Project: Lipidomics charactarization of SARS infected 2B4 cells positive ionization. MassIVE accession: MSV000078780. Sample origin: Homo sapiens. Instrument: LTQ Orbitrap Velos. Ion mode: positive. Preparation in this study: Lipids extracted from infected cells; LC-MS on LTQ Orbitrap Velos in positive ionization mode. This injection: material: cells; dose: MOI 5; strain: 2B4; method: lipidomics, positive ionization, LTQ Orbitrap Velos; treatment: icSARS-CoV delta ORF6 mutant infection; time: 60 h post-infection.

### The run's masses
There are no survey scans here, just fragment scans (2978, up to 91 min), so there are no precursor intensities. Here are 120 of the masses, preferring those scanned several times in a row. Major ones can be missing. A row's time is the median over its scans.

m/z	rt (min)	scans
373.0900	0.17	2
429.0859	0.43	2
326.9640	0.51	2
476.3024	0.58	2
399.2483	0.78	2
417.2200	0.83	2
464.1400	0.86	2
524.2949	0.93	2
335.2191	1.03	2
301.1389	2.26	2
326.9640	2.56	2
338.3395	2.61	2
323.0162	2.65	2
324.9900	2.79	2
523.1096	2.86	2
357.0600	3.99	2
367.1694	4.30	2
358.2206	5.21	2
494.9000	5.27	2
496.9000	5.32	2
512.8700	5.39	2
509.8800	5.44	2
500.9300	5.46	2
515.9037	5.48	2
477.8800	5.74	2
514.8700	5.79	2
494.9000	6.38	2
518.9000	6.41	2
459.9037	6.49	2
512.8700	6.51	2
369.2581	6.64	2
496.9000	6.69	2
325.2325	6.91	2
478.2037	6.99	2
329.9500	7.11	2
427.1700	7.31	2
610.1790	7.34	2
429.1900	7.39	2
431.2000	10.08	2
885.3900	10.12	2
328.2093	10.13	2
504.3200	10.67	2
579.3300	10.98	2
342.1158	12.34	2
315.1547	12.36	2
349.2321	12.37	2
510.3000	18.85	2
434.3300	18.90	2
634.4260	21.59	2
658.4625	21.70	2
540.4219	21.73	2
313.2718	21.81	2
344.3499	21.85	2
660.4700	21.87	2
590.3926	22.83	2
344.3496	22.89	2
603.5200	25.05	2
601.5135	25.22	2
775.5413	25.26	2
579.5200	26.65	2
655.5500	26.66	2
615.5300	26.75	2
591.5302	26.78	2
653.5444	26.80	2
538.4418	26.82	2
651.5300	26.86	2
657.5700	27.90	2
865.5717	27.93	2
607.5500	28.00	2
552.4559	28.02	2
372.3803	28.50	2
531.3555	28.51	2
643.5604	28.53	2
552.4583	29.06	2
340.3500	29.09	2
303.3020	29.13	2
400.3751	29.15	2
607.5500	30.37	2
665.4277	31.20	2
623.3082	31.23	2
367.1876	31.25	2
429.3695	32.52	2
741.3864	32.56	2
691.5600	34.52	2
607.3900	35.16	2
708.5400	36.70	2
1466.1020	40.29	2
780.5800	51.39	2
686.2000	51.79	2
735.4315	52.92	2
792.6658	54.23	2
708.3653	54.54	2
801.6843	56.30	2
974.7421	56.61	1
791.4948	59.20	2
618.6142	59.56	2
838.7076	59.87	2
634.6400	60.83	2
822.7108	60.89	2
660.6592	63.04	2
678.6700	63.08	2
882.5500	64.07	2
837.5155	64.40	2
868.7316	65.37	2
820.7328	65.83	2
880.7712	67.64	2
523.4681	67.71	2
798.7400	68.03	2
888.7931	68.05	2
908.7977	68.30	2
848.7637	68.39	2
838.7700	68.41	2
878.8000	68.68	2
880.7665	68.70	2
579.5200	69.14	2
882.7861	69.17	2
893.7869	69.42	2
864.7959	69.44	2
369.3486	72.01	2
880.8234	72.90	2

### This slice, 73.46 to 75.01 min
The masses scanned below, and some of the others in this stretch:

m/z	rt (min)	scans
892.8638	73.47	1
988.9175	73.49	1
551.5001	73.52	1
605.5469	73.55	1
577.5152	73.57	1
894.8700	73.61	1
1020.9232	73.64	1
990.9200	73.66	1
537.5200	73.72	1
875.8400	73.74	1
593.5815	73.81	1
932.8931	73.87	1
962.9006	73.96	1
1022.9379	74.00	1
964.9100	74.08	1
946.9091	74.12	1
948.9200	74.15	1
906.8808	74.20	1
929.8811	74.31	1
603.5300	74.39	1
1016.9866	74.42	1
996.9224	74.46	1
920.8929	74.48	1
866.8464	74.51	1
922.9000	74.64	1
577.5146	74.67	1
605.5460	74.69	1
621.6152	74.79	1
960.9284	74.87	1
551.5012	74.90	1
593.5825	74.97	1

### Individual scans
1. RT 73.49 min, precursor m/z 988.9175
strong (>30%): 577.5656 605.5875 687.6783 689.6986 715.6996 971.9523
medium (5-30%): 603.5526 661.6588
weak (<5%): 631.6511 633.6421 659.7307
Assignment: Best ion formula, uncertain: C63H122NO6+. This scan alone may not settle the call.

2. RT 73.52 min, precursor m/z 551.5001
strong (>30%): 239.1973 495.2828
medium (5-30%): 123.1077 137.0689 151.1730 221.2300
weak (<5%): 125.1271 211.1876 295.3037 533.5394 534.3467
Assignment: Composition C35H67O4+; not identified further. This scan alone may not settle the call.

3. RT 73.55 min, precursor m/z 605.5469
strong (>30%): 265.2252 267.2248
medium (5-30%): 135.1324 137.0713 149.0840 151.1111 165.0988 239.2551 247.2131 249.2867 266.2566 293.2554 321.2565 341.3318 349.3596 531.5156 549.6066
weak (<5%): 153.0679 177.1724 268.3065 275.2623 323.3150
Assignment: Best ion formula, uncertain: C39H73O4+. This scan alone may not settle the call.

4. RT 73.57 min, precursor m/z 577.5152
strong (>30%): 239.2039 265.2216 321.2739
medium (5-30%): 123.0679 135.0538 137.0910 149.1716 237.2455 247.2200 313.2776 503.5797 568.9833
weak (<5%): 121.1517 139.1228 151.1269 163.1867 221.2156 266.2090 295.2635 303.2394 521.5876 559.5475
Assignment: Composition C37H69O4+; not identified further. This scan alone may not settle the call.

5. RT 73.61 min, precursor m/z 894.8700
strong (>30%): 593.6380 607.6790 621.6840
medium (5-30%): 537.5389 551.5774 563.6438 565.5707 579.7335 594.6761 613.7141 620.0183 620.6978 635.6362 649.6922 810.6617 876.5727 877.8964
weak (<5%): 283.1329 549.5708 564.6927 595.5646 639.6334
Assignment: Best ion formula, uncertain: C57H114NO5+. The selected precursor is its M+2 isotope peak.

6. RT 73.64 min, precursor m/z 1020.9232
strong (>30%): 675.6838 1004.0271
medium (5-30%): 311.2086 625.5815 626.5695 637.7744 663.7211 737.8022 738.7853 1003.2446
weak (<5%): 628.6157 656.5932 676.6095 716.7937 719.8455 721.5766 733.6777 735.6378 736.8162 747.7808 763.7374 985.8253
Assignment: Best ion formula, uncertain: C67H122NO5+. Another ion of the same compound would help confirm this.
Peaks: 626.5695 = C38H76NO5+

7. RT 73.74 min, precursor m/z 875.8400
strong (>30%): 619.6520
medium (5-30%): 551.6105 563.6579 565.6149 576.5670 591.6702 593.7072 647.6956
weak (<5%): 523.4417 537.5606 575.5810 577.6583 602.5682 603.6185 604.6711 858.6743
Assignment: Best ion formula, uncertain: C57H111O5+. This scan alone may not settle the call. Much of the strong signal is not assigned to this ion.

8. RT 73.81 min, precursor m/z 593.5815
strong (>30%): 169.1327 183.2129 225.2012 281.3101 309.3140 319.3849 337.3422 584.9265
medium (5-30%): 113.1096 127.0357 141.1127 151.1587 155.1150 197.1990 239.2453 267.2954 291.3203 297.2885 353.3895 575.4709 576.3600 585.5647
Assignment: Best ion formula, uncertain: C39H77O3+. This scan alone may not settle the call. Much of the strong signal is not assigned to this ion.

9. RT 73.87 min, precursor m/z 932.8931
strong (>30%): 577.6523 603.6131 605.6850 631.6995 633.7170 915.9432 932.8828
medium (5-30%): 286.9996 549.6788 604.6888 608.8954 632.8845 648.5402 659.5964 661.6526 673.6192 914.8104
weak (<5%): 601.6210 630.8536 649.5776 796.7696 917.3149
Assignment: Best ion formula, uncertain: C60H118NO5+. This scan alone may not settle the call.

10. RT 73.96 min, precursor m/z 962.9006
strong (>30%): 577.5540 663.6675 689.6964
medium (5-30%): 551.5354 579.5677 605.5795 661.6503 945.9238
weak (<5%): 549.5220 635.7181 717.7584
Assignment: Best ion formula, uncertain: C61H120NO6+.
Peaks: 551.5354 = C36H71O3+; 577.5540 = C38H73O3+; 579.5677 = C38H75O3+

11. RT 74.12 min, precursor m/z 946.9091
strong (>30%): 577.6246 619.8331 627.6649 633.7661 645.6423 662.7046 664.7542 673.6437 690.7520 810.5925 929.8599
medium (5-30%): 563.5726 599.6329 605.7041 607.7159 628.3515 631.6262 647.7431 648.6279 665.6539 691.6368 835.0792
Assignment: Best ion formula, uncertain: C61H120NO5+.

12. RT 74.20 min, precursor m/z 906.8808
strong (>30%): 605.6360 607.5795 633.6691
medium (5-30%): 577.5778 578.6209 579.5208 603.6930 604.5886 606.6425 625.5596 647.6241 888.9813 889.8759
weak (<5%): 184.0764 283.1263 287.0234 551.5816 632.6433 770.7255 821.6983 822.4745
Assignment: Best ion formula, uncertain: C58H116NO5+. This scan alone may not settle the call.

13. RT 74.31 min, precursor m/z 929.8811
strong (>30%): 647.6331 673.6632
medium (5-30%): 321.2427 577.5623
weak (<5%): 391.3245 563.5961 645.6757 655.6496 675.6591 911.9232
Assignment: Best ion formula, uncertain: C61H117O5+. This scan alone may not settle the call. Much of the strong signal is not assigned to this ion.

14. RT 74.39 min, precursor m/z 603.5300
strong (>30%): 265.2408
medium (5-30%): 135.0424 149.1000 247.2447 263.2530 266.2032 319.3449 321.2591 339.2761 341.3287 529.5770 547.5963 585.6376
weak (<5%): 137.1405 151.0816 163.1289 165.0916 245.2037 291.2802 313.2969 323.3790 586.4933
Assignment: Best ion formula, uncertain: C39H71O4+.

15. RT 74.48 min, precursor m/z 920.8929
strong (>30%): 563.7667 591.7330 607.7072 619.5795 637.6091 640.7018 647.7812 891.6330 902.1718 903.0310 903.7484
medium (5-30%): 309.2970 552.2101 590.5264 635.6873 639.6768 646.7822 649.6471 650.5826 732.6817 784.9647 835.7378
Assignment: Best ion formula, uncertain: C59H118NO5+. This scan alone may not settle the call.

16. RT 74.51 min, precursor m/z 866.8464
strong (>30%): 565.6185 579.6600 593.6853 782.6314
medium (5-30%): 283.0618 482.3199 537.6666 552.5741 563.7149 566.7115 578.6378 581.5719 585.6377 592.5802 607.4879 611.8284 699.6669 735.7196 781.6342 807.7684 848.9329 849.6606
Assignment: Best ion formula, uncertain: C55H112NO5+. This scan alone may not settle the call.

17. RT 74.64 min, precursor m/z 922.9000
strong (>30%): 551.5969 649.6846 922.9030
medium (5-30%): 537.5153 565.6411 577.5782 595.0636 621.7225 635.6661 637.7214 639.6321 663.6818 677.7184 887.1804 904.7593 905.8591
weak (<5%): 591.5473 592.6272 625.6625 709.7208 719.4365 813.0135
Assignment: Best ion formula, uncertain: C59H118NO5+. The selected precursor is its M+2 isotope peak.

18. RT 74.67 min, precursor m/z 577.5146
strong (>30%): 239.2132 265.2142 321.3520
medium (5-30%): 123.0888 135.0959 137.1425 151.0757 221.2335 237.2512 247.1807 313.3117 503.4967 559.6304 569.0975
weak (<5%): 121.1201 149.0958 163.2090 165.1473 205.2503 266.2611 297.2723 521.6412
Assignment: Best ion formula, uncertain: C37H69O4+.

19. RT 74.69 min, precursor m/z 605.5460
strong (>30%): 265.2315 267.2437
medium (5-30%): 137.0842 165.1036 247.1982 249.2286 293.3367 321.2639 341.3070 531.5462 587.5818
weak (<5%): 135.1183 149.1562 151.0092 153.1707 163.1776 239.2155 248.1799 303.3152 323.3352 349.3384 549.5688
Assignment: Best ion formula, uncertain: C39H73O4+.

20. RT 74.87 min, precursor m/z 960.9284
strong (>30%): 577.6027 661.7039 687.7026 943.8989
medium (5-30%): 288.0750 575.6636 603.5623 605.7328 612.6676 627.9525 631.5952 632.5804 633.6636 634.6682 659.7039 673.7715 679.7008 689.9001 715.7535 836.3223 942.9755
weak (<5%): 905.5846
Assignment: Best ion formula, uncertain: C62H122NO5+. This scan alone may not settle the call.

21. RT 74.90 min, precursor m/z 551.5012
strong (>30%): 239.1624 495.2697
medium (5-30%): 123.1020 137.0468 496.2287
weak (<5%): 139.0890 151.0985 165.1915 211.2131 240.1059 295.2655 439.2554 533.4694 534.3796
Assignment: Best ion formula, uncertain: C35H67O4+. This scan alone may not settle the call.

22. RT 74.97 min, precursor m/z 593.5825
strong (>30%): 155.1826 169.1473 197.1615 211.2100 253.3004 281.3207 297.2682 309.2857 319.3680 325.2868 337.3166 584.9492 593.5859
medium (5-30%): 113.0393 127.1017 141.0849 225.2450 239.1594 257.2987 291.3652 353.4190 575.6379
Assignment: Best ion formula, uncertain: C39H77O3+. This scan alone may not settle the call. Much of the strong signal is not assigned to this ion.

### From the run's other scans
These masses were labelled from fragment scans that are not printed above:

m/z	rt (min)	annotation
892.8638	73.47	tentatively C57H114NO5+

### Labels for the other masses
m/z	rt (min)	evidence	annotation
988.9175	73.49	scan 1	tentatively C63H122NO6+
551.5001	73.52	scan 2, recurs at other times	probably C35H67O4+ (perhaps background, or a peak's tail)
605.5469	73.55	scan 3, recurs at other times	tentatively C39H73O4+ (perhaps background, or a peak's tail)
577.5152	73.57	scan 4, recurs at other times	probably C37H69O4+ (perhaps background, or a peak's tail)
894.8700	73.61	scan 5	perhaps an isotope peak of C57H114NO5+
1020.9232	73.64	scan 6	tentatively C67H122NO5+
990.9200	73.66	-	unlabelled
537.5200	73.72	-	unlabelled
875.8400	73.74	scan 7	tentatively C57H111O5+ (the spectrum may be mixed)
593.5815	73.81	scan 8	tentatively C39H77O3+ (the spectrum may be mixed)
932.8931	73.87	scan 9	tentatively C60H118NO5+
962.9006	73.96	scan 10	tentatively C61H120NO6+
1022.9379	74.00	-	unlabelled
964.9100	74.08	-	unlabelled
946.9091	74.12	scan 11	tentatively C61H120NO5+
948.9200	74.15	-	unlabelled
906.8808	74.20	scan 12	tentatively C58H116NO5+
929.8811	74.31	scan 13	tentatively C61H117O5+ (the spectrum may be mixed)
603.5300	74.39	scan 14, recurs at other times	tentatively C39H71O4+ (perhaps background, or a peak's tail)
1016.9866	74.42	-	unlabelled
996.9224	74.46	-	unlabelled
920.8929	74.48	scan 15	tentatively C59H118NO5+
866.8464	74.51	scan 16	tentatively C55H112NO5+
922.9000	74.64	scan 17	perhaps an isotope peak of C59H118NO5+
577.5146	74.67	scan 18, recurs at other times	tentatively C37H69O4+ (perhaps background, or a peak's tail)
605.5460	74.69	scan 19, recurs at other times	tentatively C39H73O4+ (perhaps background, or a peak's tail)
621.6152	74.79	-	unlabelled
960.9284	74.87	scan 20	tentatively C62H122NO5+
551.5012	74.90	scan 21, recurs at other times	tentatively C35H67O4+ (perhaps background, or a peak's tail)
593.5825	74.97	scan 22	tentatively C39H77O3+ (the spectrum may be mixed)